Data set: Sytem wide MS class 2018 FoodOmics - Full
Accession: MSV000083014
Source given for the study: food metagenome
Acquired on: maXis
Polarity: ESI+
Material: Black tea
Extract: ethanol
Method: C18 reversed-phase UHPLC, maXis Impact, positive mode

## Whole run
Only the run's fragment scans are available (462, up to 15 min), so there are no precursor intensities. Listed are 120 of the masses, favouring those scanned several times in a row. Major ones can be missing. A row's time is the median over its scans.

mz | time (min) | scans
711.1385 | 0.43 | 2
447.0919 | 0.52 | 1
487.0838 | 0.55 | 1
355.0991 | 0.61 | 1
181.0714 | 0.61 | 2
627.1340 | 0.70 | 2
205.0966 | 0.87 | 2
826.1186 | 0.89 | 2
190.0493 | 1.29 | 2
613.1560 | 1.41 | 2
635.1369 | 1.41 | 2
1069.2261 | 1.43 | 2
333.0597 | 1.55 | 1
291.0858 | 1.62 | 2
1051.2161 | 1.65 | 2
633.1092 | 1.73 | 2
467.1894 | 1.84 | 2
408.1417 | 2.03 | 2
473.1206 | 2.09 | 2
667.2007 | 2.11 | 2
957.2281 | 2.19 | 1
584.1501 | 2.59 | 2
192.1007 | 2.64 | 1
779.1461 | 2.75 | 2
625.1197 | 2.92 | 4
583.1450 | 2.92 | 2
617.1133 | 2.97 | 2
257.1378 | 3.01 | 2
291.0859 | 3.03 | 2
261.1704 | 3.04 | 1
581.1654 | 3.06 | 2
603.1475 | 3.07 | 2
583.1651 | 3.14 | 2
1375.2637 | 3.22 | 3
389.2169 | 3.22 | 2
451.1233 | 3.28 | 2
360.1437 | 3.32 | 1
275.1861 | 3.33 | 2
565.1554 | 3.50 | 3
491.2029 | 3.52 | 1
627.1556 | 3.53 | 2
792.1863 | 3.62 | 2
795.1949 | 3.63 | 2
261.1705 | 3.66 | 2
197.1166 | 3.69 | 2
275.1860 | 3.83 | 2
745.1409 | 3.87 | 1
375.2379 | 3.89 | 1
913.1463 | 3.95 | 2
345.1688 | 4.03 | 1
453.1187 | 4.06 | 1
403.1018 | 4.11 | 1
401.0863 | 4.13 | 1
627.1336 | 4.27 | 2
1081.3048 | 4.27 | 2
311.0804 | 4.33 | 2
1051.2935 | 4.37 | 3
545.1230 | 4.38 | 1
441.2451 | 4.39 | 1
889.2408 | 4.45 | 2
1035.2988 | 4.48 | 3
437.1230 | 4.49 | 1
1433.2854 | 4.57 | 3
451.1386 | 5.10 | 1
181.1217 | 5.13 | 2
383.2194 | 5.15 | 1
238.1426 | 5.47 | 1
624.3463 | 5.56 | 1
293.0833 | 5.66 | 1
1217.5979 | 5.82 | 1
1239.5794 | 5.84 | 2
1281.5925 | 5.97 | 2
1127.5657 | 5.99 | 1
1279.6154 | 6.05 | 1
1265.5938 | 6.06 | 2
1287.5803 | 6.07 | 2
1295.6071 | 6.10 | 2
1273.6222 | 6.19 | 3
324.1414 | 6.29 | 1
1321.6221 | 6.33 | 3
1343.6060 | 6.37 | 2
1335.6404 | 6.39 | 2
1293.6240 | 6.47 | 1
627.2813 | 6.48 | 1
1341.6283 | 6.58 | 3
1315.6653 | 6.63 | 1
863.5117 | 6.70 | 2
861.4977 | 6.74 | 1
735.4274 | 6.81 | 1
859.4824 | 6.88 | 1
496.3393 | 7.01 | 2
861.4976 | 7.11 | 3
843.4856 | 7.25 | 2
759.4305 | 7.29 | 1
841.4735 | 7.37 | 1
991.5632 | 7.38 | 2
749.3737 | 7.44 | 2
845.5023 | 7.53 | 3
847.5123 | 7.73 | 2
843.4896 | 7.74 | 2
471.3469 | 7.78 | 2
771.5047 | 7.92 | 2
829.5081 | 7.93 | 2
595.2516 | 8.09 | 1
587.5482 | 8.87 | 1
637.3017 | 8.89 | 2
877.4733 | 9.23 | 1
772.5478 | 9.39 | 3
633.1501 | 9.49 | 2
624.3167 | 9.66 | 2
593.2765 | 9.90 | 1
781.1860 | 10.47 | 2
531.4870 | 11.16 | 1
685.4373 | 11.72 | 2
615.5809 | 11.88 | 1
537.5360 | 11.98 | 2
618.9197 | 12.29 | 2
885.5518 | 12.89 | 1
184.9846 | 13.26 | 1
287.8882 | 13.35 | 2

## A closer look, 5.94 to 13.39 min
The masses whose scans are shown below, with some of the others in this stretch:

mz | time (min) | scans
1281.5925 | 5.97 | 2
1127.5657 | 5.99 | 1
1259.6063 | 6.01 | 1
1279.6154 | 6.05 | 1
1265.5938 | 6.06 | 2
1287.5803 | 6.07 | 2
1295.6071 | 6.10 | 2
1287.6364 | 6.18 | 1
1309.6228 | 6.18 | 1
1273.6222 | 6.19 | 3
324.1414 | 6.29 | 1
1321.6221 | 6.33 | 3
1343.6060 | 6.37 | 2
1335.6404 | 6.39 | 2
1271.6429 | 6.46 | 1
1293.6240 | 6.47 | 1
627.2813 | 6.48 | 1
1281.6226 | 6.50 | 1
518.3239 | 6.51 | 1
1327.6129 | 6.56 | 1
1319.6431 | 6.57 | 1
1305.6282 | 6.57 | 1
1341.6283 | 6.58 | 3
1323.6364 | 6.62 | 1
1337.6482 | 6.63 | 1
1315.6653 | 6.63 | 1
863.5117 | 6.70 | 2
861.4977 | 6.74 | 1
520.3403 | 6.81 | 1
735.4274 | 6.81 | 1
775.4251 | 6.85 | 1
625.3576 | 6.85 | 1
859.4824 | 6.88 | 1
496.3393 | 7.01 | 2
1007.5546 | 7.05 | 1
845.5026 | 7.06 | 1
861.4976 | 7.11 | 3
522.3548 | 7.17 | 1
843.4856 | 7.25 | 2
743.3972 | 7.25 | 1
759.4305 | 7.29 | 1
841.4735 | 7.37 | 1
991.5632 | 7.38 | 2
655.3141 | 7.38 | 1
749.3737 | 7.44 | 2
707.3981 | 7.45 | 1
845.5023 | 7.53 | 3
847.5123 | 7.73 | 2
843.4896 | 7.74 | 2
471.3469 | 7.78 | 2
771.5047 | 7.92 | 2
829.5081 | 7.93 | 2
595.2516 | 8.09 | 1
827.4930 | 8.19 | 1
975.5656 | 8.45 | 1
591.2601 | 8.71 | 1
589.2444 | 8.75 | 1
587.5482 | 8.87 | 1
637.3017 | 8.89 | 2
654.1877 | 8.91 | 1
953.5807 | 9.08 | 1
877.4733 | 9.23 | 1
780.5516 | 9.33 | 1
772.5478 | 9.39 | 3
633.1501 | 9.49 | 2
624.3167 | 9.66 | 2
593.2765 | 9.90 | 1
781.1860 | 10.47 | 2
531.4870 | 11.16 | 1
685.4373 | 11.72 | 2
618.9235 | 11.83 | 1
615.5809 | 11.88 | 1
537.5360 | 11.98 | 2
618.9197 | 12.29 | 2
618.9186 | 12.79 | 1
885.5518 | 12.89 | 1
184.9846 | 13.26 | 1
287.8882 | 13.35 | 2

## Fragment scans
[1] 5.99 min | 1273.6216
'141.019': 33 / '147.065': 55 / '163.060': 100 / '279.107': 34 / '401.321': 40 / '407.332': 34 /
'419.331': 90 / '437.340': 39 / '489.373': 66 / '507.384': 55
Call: Tentatively Floratheasaponin H, CC=C(C)C(=O)OC1C(OC(C)=O)C2(CO)C(OC(C)=O)CC3(C)C(=CCC4C5(C)CCC(OC6OC(C(=O)O)C(O)C(OC7OCC(O)C(O)C7OC7OC(C)C(O)C(O)C7O)C6OC6OC(CO)C(O)C(O)C6O)C(C)(C)C5CCC43C)C2CC1(C)C or a related isomer (C62H96O27, [M+H]+). Class: Prenol lipids.
Assigned peaks: 507.384 C34H51O3+; 489.373 C34H49O2+; 437.340 C30H45O2+; 419.331 C30H43O+; 279.107 C11H19O8+; 163.060 C6H11O5+; 147.065 C6H11O4+; 141.019 C6H5O4+

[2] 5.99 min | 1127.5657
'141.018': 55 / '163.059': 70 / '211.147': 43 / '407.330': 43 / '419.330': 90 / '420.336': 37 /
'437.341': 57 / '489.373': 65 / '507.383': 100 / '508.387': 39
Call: Fragments with one fitting formula: 141.018 C6H5O4+.

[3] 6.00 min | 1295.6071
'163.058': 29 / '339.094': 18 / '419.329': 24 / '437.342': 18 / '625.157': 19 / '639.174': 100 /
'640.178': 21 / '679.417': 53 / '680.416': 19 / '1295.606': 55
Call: Best ion formula, uncertain: C62H96NaO27+.

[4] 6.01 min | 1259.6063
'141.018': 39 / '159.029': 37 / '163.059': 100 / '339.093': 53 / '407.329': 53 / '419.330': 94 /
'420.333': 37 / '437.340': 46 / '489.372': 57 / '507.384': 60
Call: Likely formula C61H94O27 ([M+H]+, ion C61H95O27+). Another ion of the same compound would help confirm this.
Assigned peaks: 507.384 C34H51O3+; 489.372 C34H49O2+; 437.340 C30H45O2+; 419.330 C30H43O+; 407.329 C29H43O+; 163.059 C6H11O5+; 141.018 C6H5O4+

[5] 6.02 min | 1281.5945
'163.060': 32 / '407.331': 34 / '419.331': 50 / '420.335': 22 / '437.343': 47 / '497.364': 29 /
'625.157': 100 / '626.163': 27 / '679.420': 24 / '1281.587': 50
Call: Comes out with scan 4, and the two masses fit one molecule, C61H94O27, as [M+H]+ there and [M+Na]+ here. So this ion is probably C61H94NaO27+.
Assigned peaks: 1281.587 C61H94NaO27+ (precursor); 497.364 C25H53O9+; 437.343 C23H49O7+; 419.331 C30H43O+; 407.331 C29H43O+
Chance of each structure for C61H94O27 [M+Na]+: CC=C(C)C(=O)OC1C(OC(C)=O)C2(CO)C(OC(C)=O)CC3(C)C(=CCC4C5(C)CCC(OC6OC(C(=O)O)C(O)C(OC7OCC(O)C(O)C7OC7OCC(O)C(O)C7O)C6OC6OC(CO)C(O)C(O)C6O)C(C)(C)C5CCC43C)C2CC1(C)C (20%); something else (80%)

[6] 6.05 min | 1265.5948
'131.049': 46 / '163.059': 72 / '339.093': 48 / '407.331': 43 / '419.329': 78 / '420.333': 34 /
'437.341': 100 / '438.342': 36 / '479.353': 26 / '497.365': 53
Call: Tentatively CC(=O)OC1C(OC(=O)C=Cc2ccccc2)C(C)(C)CC2C3=CCC4C5(C)CCC(OC6OC(C(=O)O)C(O)C(OC7OCC(O)C(O)C7OC7OCC(O)C(O)C7O)C6OC6OC(CO)C(O)C(O)C6O)C(C)(C)C5CCC4(C)C3(C)CC(O)C21CO or a related isomer (C63H92O26, [M+H]+).
Assigned peaks: 497.365 C25H53O9+; 479.353 C32H47O3+; 437.341 C30H45O2+; 419.329 C30H43O+; 407.331 C29H43O+; 339.093 C12H19O11+; 163.059 C6H11O5+; 131.049 C9H7O+

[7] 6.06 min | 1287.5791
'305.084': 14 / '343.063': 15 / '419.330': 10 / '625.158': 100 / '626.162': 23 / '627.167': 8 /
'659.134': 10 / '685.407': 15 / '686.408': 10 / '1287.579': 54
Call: Appears at about the same time as scan 6, and together they fit one molecule, C63H92O26, as [M+H]+ there and [M+Na]+ here. The ion is then C63H92NaO26+.

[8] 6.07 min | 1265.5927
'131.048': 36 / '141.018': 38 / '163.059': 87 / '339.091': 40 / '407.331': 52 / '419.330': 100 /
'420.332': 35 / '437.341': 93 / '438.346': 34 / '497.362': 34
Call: Tentatively CC(=O)OC1C(OC(=O)C=Cc2ccccc2)C(C)(C)CC2C3=CCC4C5(C)CCC(OC6OC(C(=O)O)C(O)C(OC7OCC(O)C(O)C7OC7OCC(O)C(O)C7O)C6OC6OC(CO)C(O)C(O)C6O)C(C)(C)C5CCC4(C)C3(C)CC(O)C21CO or a related isomer (C63H92O26, [M+H]+). Class: Prenol lipids.
Assigned peaks: 497.362 C32H49O4+; 437.341 C30H45O2+; 419.330 C30H43O+; 407.331 C29H43O+; 339.091 C12H19O11+; 163.059 C6H11O5+; 141.018 C6H5O4+; 131.048 C9H7O+

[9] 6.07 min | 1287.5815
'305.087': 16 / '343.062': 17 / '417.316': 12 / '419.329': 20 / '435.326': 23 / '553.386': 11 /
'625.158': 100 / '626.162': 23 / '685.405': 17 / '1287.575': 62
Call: Appears at about the same time as scan 6, and the two masses fit one molecule, C63H92O26, as [M+H]+ there and [M+Na]+ here. So this ion is probably C63H92NaO26+.

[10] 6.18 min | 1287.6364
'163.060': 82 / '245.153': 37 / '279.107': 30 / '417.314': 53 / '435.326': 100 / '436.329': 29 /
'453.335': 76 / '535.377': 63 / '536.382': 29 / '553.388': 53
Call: Tentatively Floratheasaponin E, CC=C(C)C(=O)OC1C(OC(=O)C(C)=CC)C2(CO)C(CC1(C)C)C1=CCC3C4(C)CCC(OC5OC(C(=O)O)C(O)C(OC6OCC(O)C(O)C6OC6OC(C)C(O)C(O)C6O)C5OC5OC(CO)C(O)C(O)C5O)C(C)(C)C4CCC3(C)C1(C)C(O)C2O or a related isomer (C63H98O27, [M+H]+).
Assigned peaks: 453.335 C30H45O3+; 435.326 C30H43O2+; 417.314 C30H41O+; 279.107 C11H19O8+; 245.153 C16H21O2+; 163.060 C6H11O5+
Chance of each structure for C63H98O27 [M+H]+: Floratheasaponin E, CC=C(C)C(=O)OC1C(OC(=O)C(C)=CC)C2(CO)C(CC1(C)C)C1=CCC3C4(C)CCC(OC5OC(C(=O)O)C(O)C(OC6OCC(O)C(O)C6OC6OC(C)C(O)C(O)C6O)C5OC5OC(CO)C(O)C(O)C5O)C(C)(C)C4CCC3(C)C1(C)C(O)C2O (16%); something else (84%)

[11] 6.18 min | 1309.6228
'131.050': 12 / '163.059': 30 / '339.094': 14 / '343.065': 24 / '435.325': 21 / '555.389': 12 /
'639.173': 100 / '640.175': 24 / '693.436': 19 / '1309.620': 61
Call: Comes out with scan 10, and the two masses fit one molecule, C63H98O27, as [M+H]+ there and [M+Na]+ here. The ion is then C63H98NaO27+.

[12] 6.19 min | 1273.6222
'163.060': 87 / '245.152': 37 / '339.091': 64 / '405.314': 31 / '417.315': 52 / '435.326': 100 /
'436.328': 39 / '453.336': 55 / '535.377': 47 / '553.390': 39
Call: Likely formula C62H96O27 ([M+H]+, ion C62H97O27+).
Assigned peaks: 453.336 C30H45O3+; 435.326 C30H43O2+; 417.315 C30H41O+; 405.314 C29H41O+; 339.091 C12H19O11+; 245.152 C16H21O2+; 163.060 C6H11O5+
Chance of each structure for C62H96O27 [M+H]+: Chakasaponin II, CC=C(C)C(=O)OC1C(OC(=O)C(C)=CC)C2(CO)C(CC1(C)C)C1=CCC3C4(C)CCC(OC5OC(C(=O)O)C(O)C(OC6OCC(O)C(O)C6OC6OCC(O)C(O)C6O)C5OC5OC(CO)C(O)C(O)C5O)C(C)(C)C4CCC3(C)C1(C)C(O)C2O (18%); CC=C(C)C(=O)OC1C(OC(=O)C(C)=CC)C2(CO)C(O)CC3(C)C(=CCC4C5(C)CCC(OC6OC(C(=O)O)C(O)C(OC7OCC(O)C(O)C7OC7OCC(O)C(O)C7O)C6OC6OC(CO)C(O)C(O)C6O)C(C)(CO)C5CCC43C)C2CC1(C)C (4%); something else (78%)

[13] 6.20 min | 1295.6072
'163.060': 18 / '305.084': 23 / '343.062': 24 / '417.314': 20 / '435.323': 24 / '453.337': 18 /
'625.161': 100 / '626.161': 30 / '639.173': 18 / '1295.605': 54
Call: Likely formula C62H96O27 ([M+Na]+, ion C62H96NaO27+). This scan alone may not settle the call.
Assigned peaks: 1295.605 C62H96NaO27+ (precursor); 453.337 C30H45O3+; 417.314 C30H41O+; 343.062 C12H16NaO10+; 163.060 C6H11O5+

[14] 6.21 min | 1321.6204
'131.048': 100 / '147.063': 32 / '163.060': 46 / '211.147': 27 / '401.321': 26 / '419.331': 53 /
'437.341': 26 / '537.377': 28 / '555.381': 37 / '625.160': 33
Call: Tentatively Assamsaponin J, CC(=O)OC1C(OC(=O)C=Cc2ccccc2)C2(CO)C(OC(C)=O)CC3(C)C(=CCC4C5(C)CCC(OC6OC(C(=O)O)C(O)C(OC7OCC(O)C(O)C7OC7OC(C)C(O)C(O)C7O)C6OC6OC(CO)C(O)C(O)C6O)C(C)(C)C5CCC43C)C2CC1(C)C or a related isomer (C66H96O27, [M+H]+). Class: Prenol lipids.
Assigned peaks: 437.341 C30H45O2+; 419.331 C30H43O+; 401.321 C30H41+; 211.147 C16H19+; 163.060 C6H11O5+; 131.048 C9H7O+
Chance of each structure for C66H96O27 [M+H]+: Assamsaponin J, CC(=O)OC1C(OC(=O)C=Cc2ccccc2)C2(CO)C(OC(C)=O)CC3(C)C(=CCC4C5(C)CCC(OC6OC(C(=O)O)C(O)C(OC7OCC(O)C(O)C7OC7OC(C)C(O)C(O)C7O)C6OC6OC(CO)C(O)C(O)C6O)C(C)(C)C5CCC43C)C2CC1(C)C (35%); something else (65%)

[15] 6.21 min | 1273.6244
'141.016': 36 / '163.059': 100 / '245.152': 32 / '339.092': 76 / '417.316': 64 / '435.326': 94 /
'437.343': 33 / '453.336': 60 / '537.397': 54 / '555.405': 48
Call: Likely formula C62H96O27 ([M+H]+, ion C62H97O27+). Class: Prenol lipids.
Assigned peaks: 453.336 C30H45O3+; 437.343 C23H49O7+; 435.326 C30H43O2+; 417.316 C30H41O+; 339.092 C12H19O11+; 245.152 C16H21O2+; 163.059 C6H11O5+
Chance of each structure for C62H96O27 [M+H]+: Chakasaponin II, CC=C(C)C(=O)OC1C(OC(=O)C(C)=CC)C2(CO)C(CC1(C)C)C1=CCC3C4(C)CCC(OC5OC(C(=O)O)C(O)C(OC6OCC(O)C(O)C6OC6OCC(O)C(O)C6O)C5OC5OC(CO)C(O)C(O)C5O)C(C)(C)C4CCC3(C)C1(C)C(O)C2O (18%); CC=C(C)C(=O)OC1C(OC(=O)C(C)=CC)C2(CO)C(O)CC3(C)C(=CCC4C5(C)CCC(OC6OC(C(=O)O)C(O)C(OC7OCC(O)C(O)C7OC7OCC(O)C(O)C7O)C6OC6OC(CO)C(O)C(O)C6O)C(C)(CO)C5CCC43C)C2CC1(C)C (4%); something else (78%)

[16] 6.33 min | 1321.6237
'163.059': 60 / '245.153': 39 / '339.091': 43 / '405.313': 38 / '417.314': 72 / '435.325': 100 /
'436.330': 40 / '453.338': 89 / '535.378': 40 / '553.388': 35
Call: Ion formula C66H97O27+; adduct and structure open. Class: Prenol lipids.
Assigned peaks: 453.338 C23H49O8+; 435.325 C30H43O2+; 417.314 C30H41O+; 405.313 C29H41O+; 339.091 C12H19O11+; 245.153 C16H21O2+; 163.059 C6H11O5+

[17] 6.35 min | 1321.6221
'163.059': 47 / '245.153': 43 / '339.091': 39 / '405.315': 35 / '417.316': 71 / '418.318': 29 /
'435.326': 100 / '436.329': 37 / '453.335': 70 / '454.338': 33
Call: Ion formula C66H97O27+; adduct and structure open.
Assigned peaks: 453.335 C30H45O3+; 435.326 C30H43O2+; 417.316 C30H41O+; 405.315 C29H41O+; 339.091 C12H19O11+; 245.153 C16H21O2+; 163.059 C6H11O5+

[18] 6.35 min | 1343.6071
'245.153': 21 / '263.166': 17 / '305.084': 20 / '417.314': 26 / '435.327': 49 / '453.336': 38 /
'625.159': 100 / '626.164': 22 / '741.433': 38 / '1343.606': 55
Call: Appears at about the same time as scan 14, and together they fit one molecule, C66H96O27, as [M+H]+ there and [M+Na]+ here. That would make the ion C66H96NaO27+.

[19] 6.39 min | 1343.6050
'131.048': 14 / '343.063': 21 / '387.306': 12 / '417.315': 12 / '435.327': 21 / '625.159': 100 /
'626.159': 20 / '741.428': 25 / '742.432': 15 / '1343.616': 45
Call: Elutes with scan 14, and together they fit one molecule, C66H96O27, as [M+H]+ there and [M+Na]+ here. That would make the ion C66H96NaO27+.

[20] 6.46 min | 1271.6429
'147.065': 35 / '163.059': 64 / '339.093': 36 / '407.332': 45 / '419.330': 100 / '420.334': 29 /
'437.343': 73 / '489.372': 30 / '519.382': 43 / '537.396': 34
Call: Likely formula C63H98O26 ([M+H]+, ion C63H99O26+).
Assigned peaks: 519.382 C35H51O3+; 489.372 C34H49O2+; 419.330 C30H43O+; 339.093 C12H19O11+; 163.059 C6H11O5+; 147.065 C6H11O4+
Chance of each structure for C63H98O26 [M+H]+: CC=C(C)C(=O)OC1C(OC(=O)C(C)=CC)C2(CO)C(O)CC3(C)C(=CCC4C5(C)CCC(OC6OC(C(=O)O)C(O)C(OC7OCC(O)C(O)C7OC7OC(C)C(O)C(O)C7O)C6OC6OC(CO)C(O)C(O)C6O)C(C)(C)C5CCC43C)C2CC1(C)C (in silico) (8%); CC=C(C)C(=O)OC1C(O)C(C)OC(OC2C(OC(=O)C(C)=CC)C3(CO)C(O)CC4(C)C(=CCC5C6(C)CCC(OC7OC(C(=O)O)C(O)C(OC8OC(CO)C(O)C8O)C7OC7OC(CO)C(O)C(O)C7O)C(C)(C)C6CCC54C)C3CC2(C)C)C1O (5%); CC=C(C)C(=O)OC1C(C)OC(OC2C(OC(=O)C(C)=CC)C3(CO)C(O)CC4(C)C(=CCC5C6(C)CCC(OC7OC(C(=O)O)C(O)C(OC8OC(CO)C(O)C8O)C7OC7OC(CO)C(O)C(O)C7O)C(C)(C)C6CCC54C)C3CC2(C)C)C(O)C1O (4%); something else (83%)

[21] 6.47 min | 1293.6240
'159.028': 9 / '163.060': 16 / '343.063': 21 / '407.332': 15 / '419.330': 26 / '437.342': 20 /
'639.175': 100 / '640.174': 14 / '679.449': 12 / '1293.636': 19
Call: Appears at about the same time as scan 20, and together they fit one molecule, C63H98O26, as [M+H]+ there and [M+Na]+ here. The ion is then C63H98NaO26+.

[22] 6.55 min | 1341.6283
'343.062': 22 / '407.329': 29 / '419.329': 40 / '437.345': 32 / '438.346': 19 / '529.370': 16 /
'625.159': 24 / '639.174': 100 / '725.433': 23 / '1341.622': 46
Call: Best ion formula, uncertain: C67H98NaO26+. Another ion of the same compound would help confirm this.

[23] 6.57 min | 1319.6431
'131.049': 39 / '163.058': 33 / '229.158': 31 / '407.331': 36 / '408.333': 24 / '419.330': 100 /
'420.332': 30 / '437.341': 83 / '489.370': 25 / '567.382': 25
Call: Best ion formula, uncertain: C67H99O26+.
Assigned peaks: 489.370 C34H49O2+; 437.341 C30H45O2+; 419.330 C30H43O+; 407.331 C29H43O+; 229.158 C16H21O+; 131.049 C9H7O+

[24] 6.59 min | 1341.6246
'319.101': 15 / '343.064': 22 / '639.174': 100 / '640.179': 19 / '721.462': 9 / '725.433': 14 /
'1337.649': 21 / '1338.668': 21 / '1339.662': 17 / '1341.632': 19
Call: Best ion formula, uncertain: C67H98NaO26+. Another ion of the same compound would help confirm this. Much of the strong signal is not assigned to this ion.

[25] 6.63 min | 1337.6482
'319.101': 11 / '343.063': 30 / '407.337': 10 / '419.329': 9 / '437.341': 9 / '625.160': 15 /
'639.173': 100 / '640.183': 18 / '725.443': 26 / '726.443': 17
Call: Best ion formula, uncertain: C65H102NaO27+. Another ion of the same compound would help confirm this. Much of the strong signal is not assigned to this ion.

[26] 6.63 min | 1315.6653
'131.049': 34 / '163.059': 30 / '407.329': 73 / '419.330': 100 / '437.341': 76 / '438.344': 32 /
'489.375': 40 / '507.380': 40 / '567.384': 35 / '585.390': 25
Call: Best ion formula, uncertain: C65H103O27+.
Assigned peaks: 507.380 C34H51O3+; 489.375 C27H53O7+; 437.341 C30H45O2+; 419.330 C30H43O+; 407.329 C29H43O+; 163.059 C6H11O5+; 131.049 C9H7O+

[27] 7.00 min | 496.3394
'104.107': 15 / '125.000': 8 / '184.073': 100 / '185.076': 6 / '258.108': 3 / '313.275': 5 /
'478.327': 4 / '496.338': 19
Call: lysophosphatidylcholine; LPC 16:0; C24H50NO7P; [M+H]+.
Assigned peaks: 496.338 C24H51NO7P+ (precursor); 478.327 C24H49NO6P+ (loss of H2O); 184.073 C5H15NO4P+; 125.000 C2H6O4P+; 104.107 C5H14NO+

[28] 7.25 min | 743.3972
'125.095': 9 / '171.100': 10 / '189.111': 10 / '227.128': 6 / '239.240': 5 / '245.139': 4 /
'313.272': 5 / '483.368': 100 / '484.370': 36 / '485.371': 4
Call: A weak lead: PI 25:1;O2, C34H63O15P, [M+H]+.
Assigned peaks: 483.368 C28H51O6+; 313.272 C19H37O3+; 227.128 C12H19O4+; 189.111 C9H17O4+; 171.100 C9H15O3+; 125.095 C8H13O+

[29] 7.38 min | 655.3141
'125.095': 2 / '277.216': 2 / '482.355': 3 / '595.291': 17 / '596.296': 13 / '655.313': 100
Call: Precursor loses C2H4O2 to 595.291. Formula candidates: C36H47O11+, score 0.09.

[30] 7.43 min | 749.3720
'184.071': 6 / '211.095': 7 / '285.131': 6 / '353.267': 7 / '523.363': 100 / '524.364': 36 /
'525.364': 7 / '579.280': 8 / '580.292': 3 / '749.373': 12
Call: A weak lead: SQDG 25:1;O2, C34H62O14S, [M+Na]+. Another ion of the same compound would help confirm this.
Assigned peaks: 749.373 C34H62NaO14S+ (precursor); 525.364 C26H53O10+; 211.095 C11H15O4+

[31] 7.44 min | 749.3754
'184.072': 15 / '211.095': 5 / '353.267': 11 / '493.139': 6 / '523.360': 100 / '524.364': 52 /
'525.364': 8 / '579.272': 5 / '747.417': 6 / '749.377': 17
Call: A weak lead: SQDG 25:1;O2, C34H62O14S, [M+Na]+. Another ion of the same compound would help confirm this.
Assigned peaks: 749.377 C34H62NaO14S+ (precursor); 211.095 C11H15O4+

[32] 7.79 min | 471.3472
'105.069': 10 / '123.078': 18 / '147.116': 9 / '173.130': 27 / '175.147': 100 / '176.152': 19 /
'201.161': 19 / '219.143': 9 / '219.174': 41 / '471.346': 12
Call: Ion formula C30H47O4+; adduct and structure open. Class: Prenol lipids.
Assigned peaks: 471.346 C30H47O4+ (precursor); 219.174 C15H23O+; 175.147 C13H19+; 147.116 C11H15+; 105.069 C8H9+

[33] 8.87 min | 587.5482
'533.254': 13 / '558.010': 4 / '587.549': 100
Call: Ion formula C36H72N2NaO2+; adduct and structure open. Another ion of the same compound would help confirm this.

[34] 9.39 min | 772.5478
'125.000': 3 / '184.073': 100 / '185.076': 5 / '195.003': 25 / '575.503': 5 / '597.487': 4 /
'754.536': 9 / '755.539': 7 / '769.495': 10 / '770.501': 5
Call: Likely formula C42H78NO9P ([M+H]+, ion C42H79NO9P+). Class: Glycerophospholipids.
Assigned peaks: 754.536 C42H77NO8P+ (loss of H2O); 575.503 C37H67O4+; 184.073 C5H15NO4P+

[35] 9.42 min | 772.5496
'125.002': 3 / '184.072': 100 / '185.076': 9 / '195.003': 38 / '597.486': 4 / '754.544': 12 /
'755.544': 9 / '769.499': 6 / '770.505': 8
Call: Likely formula C42H78NO9P ([M+H]+, ion C42H79NO9P+).
Assigned peaks: 184.072 C5H15NO4P+

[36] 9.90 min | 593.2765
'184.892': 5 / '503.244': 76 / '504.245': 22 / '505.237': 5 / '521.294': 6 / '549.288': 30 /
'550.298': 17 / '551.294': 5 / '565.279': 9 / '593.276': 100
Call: Precursor loses CO to 565.279, CO2 to 549.288.

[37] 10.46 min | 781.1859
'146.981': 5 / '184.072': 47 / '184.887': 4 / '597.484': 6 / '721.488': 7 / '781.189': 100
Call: Likely siloxane background ion. This scan alone may not settle the call.

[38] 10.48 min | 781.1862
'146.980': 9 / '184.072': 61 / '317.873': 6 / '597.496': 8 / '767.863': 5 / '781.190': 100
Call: Likely siloxane background ion. This scan alone may not settle the call.

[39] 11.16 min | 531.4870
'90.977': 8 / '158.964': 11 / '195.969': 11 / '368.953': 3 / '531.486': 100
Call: Best ion formula, uncertain: C32H64N2NaO2+. Another ion of the same compound would help confirm this.

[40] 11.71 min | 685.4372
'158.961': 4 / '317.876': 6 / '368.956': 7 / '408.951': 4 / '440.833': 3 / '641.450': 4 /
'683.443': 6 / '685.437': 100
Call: Best ion formula, uncertain: C42H63NaO4P+. Another ion of the same compound would help confirm this.

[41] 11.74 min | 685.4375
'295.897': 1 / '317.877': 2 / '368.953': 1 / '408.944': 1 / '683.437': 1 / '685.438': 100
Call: Best ion formula, uncertain: C42H63NaO4P+. Another ion of the same compound would help confirm this.

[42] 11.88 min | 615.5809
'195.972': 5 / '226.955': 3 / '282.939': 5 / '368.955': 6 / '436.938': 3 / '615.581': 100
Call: Likely inorganic or metal-containing ion.

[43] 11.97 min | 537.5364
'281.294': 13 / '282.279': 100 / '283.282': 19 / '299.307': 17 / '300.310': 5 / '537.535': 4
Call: Tentatively N-[2-(hexadecanoylamino)ethyl]hexadecanamide, CCCCCCCCCCCCCCCC(=O)NCCNC(=O)CCCCCCCCCCCCCCC or a related isomer (C34H68N2O2, [M+H]+).
Assigned peaks: 537.535 C34H69N2O2+ (precursor); 282.279 C18H36NO+; 281.294 C18H37N2+

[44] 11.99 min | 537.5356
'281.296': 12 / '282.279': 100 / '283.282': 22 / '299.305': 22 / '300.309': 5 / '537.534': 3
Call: Tentatively N-[2-(hexadecanoylamino)ethyl]hexadecanamide, CCCCCCCCCCCCCCCC(=O)NCCNC(=O)CCCCCCCCCCCCCCC or a related isomer (C34H68N2O2, [M+H]+). Class: Fatty Acyls.
Assigned peaks: 537.534 C34H69N2O2+ (precursor); 299.305 C18H39N2O+; 282.279 C18H36NO+

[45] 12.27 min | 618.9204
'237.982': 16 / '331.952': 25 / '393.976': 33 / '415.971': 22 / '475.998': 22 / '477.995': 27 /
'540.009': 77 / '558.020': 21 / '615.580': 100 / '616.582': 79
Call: Likely inorganic or metal-containing ion. This scan alone may not settle the call.

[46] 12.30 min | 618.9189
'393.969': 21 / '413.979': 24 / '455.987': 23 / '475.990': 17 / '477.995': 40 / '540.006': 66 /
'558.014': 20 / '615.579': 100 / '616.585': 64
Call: Likely inorganic or metal-containing ion. This scan alone may not settle the call.

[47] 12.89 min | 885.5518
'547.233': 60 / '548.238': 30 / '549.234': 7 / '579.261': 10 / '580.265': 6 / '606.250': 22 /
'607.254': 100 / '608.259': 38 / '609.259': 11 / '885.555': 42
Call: Likely formula C55H72N4O6 ([M+H]+, ion C55H73N4O6+).
Assigned peaks: 885.555 C55H73N4O6+ (precursor); 607.254 C35H35N4O6+; 580.265 C36H38NO6+; 579.261 C34H35N4O5+; 549.234 C34H33N2O5+; 547.233 C33H31N4O4+

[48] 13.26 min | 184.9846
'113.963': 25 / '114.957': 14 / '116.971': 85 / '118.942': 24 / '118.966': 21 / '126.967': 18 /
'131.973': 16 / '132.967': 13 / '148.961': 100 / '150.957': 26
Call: Likely inorganic or metal-containing ion.

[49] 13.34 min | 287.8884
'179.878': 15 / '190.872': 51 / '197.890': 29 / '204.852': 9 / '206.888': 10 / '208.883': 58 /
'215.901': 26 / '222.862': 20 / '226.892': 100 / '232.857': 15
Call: Likely inorganic or metal-containing ion.

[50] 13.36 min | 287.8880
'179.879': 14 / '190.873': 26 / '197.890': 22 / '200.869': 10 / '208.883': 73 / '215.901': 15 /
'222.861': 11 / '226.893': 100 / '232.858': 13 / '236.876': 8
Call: Likely inorganic or metal-containing ion.

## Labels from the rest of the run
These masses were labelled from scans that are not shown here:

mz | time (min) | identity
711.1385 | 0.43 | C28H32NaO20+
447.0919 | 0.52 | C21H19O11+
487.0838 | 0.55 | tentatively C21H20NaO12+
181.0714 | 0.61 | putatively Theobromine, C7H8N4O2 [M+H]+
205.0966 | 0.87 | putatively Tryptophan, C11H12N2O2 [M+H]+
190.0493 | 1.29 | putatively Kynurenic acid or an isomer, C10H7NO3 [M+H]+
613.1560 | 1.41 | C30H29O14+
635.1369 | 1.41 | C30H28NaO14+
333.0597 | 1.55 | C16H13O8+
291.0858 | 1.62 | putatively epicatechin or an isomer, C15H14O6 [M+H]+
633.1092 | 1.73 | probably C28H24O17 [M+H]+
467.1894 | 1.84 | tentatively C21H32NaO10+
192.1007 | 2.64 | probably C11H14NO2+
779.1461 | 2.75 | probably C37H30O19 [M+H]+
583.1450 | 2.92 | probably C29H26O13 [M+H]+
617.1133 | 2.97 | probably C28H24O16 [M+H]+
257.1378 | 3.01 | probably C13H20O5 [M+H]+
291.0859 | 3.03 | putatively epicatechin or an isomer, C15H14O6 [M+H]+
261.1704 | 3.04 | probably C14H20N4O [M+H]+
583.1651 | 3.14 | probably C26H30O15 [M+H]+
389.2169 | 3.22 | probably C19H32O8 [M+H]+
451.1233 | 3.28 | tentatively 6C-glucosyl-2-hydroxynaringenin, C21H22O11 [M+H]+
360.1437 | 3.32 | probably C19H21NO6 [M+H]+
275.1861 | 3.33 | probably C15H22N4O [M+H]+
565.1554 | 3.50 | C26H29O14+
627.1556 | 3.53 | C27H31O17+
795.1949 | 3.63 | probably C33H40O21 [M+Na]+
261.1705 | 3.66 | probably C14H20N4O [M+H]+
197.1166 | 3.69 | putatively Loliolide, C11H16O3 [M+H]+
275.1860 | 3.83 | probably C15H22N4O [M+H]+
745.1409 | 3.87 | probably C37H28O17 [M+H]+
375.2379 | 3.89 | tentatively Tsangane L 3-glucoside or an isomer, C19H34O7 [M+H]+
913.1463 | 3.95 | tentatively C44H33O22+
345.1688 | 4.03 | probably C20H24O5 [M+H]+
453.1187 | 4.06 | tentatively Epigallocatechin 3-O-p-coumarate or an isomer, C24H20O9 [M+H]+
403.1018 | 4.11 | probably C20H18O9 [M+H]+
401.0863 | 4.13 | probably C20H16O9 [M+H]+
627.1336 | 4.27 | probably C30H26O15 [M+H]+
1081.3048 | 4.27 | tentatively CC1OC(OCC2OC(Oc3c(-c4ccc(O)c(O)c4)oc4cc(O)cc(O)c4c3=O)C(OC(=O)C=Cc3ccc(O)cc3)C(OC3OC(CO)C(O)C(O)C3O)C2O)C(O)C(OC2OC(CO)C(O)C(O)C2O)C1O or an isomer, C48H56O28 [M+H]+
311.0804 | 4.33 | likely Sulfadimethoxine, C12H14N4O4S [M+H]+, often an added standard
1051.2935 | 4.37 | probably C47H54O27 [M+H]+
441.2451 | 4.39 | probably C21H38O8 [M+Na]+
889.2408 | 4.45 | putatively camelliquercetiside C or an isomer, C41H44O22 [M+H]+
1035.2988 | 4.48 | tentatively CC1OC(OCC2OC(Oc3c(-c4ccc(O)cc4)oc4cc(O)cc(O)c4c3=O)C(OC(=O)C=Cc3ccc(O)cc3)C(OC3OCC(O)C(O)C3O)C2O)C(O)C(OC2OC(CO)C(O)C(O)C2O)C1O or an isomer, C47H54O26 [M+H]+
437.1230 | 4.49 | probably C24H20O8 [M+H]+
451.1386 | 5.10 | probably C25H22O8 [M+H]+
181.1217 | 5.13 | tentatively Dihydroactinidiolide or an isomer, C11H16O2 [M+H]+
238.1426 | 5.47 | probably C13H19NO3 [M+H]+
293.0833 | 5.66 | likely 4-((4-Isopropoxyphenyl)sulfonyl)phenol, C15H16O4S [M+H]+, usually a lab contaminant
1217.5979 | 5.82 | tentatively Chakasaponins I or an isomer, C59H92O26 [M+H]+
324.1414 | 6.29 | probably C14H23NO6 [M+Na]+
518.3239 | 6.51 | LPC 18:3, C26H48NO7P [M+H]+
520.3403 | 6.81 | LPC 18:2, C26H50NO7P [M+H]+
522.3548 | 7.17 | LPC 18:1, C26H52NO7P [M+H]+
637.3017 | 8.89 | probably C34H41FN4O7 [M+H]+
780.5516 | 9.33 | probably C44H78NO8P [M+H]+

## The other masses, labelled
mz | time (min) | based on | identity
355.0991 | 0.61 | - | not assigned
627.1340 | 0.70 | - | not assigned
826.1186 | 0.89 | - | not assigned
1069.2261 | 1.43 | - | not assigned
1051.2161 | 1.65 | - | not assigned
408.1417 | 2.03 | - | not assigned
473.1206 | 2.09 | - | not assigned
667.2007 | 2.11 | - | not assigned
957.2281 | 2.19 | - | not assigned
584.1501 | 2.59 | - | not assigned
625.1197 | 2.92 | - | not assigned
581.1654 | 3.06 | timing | probably [2M+H]+ of the molecule that gives 291.0859 (putatively epicatechin or an isomer)
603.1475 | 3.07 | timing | probably [2M+Na]+ of the molecule that gives 291.0859 (putatively epicatechin or an isomer)
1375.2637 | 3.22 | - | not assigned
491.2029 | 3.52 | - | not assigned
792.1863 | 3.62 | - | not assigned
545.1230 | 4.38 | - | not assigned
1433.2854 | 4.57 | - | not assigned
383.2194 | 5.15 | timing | probably [2M+Na]+ of the molecule that gives 181.1217 (tentatively Dihydroactinidiolide or an isomer)
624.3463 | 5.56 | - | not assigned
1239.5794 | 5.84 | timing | probably [M+Na]+ of the molecule that gives 1217.5979 (tentatively Chakasaponins I or an isomer)
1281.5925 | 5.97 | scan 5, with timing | probably [M+Na]+ of the molecule that gives 1259.6063 (C61H94O27)
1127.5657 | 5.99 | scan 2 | not assigned
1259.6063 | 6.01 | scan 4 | probably C61H94O27 [M+H]+
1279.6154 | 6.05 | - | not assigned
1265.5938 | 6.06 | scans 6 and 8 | tentatively CC(=O)OC1C(OC(=O)C=Cc2ccccc2)C(C)(C)CC2C3=CCC4C5(C)CCC(OC6OC(C(=O)O)C(O)C(OC7OCC(O)C(O)C7OC7OCC(O)C(O)C7O)C6OC6OC(CO)C(O)C(O)C6O)C(C)(C)C5CCC4(C)C3(C)CC(O)C21CO or an isomer, C63H92O26 [M+H]+
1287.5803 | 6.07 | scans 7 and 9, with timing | probably [M+Na]+ of the molecule that gives 1265.5938 (C63H92O26)
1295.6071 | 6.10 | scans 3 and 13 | probably C62H96O27 [M+Na]+
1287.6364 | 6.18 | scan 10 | tentatively Floratheasaponin E or an isomer, C63H98O27 [M+H]+
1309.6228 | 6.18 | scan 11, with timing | probably [M+Na]+ of the molecule that gives 1287.6364 (tentatively Floratheasaponin E or an isomer)
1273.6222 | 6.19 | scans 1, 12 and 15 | tentatively Floratheasaponin H or an isomer, C62H96O27 [M+H]+
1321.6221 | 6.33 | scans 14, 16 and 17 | tentatively Assamsaponin J or an isomer, C66H96O27 [M+H]+
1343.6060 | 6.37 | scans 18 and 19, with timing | probably [M+Na]+ of the molecule that gives 1321.6221 (tentatively Assamsaponin J or an isomer)
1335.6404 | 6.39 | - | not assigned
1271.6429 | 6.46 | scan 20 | probably C63H98O26 [M+H]+
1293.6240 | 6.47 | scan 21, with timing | probably [M+Na]+ of the molecule that gives 1271.6429 (C63H98O26)
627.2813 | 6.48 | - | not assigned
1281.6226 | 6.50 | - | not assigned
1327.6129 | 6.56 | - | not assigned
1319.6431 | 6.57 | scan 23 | tentatively C67H99O26+
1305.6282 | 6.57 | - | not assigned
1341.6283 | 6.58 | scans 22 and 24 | tentatively C67H98NaO26+
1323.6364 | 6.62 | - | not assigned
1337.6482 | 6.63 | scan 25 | tentatively C65H102NaO27+ (the spectrum may be mixed)
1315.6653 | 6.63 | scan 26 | tentatively C65H103O27+
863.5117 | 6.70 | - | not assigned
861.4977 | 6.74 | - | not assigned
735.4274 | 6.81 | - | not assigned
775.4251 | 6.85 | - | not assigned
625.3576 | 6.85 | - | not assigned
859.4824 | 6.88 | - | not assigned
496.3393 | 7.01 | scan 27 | LPC 16:0, C24H50NO7P [M+H]+
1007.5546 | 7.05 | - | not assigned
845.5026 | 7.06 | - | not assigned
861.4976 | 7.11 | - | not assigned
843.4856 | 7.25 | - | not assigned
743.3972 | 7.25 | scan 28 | tentatively PI 25:1;O2, C34H63O15P [M+H]+
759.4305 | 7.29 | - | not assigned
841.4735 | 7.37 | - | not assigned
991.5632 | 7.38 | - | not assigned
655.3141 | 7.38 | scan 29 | not assigned
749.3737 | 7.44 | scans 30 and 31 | tentatively SQDG 25:1;O2, C34H62O14S [M+Na]+
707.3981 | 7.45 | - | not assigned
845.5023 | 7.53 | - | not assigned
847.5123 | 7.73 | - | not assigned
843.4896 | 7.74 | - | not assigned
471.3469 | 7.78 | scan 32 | C30H47O4+
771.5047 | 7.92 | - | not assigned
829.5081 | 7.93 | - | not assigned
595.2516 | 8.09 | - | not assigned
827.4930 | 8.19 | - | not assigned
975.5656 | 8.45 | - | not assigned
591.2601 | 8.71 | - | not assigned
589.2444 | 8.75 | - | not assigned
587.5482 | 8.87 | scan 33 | probably C36H72N2NaO2+
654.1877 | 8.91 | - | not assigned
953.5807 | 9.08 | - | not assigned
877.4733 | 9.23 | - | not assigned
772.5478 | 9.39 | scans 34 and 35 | probably C42H78NO9P [M+H]+
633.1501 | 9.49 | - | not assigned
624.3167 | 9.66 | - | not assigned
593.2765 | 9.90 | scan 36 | not assigned
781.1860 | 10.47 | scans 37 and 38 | probably a siloxane background ion
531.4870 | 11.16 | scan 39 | tentatively C32H64N2NaO2+
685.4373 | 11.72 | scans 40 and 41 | tentatively C42H63NaO4P+
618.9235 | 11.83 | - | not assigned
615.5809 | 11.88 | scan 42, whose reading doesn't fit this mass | not assigned
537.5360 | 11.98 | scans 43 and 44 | tentatively N-[2-(hexadecanoylamino)ethyl]hexadecanamide or an isomer, C34H68N2O2 [M+H]+, usually a lab contaminant
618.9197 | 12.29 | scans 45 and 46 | probably an inorganic or metal-containing ion
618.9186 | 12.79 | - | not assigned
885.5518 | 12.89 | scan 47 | probably C55H72N4O6 [M+H]+
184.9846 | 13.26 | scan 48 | probably an inorganic or metal-containing ion
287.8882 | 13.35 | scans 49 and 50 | probably an inorganic or metal-containing ion

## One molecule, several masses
- At 3.03 min, 3 masses probably come from one molecule, putatively epicatechin or an isomer (C15H14O6): 291.0859 [M+H]+, 581.1654 [2M+H]+ and 603.1475 [2M+Na]+.
- At 5.13 min, 2 masses probably come from one molecule, tentatively Dihydroactinidiolide or an isomer (C11H16O2): 181.1217 [M+H]+ and 383.2194 [2M+Na]+.
- At 5.82 min, 2 masses probably come from one molecule, tentatively Chakasaponins I or an isomer (C59H92O26): 1217.5979 [M+H]+ and 1239.5794 [M+Na]+.
- At 6.01 min, 2 masses probably come from one molecule, C61H94O27: 1259.6063 [M+H]+ and 1281.5925 [M+Na]+.
- At 6.06 min, 2 masses probably come from one molecule, tentatively CC(=O)OC1C(OC(=O)C=Cc2ccccc2)C(C)(C)CC2C3=CCC4C5(C)CCC(OC6OC(C(=O)O)C(O)C(OC7OCC(O)C(O)C7OC7OCC(O)C(O)C7O)C6OC6OC(CO)C(O)C(O)C6O)C(C)(C)C5CCC4(C)C3(C)CC(O)C21CO or an isomer (C63H92O26): 1265.5938 [M+H]+ and 1287.5803 [M+Na]+.
- At 6.18 min, 2 masses probably come from one molecule, tentatively Floratheasaponin E or an isomer (C63H98O27): 1287.6364 [M+H]+ and 1309.6228 [M+Na]+.
- At 6.33 min, 2 masses probably come from one molecule, tentatively Assamsaponin J or an isomer (C66H96O27): 1321.6221 [M+H]+ and 1343.6060 [M+Na]+.
- At 6.46 min, 2 masses probably come from one molecule, C63H98O26: 1271.6429 [M+H]+ and 1293.6240 [M+Na]+.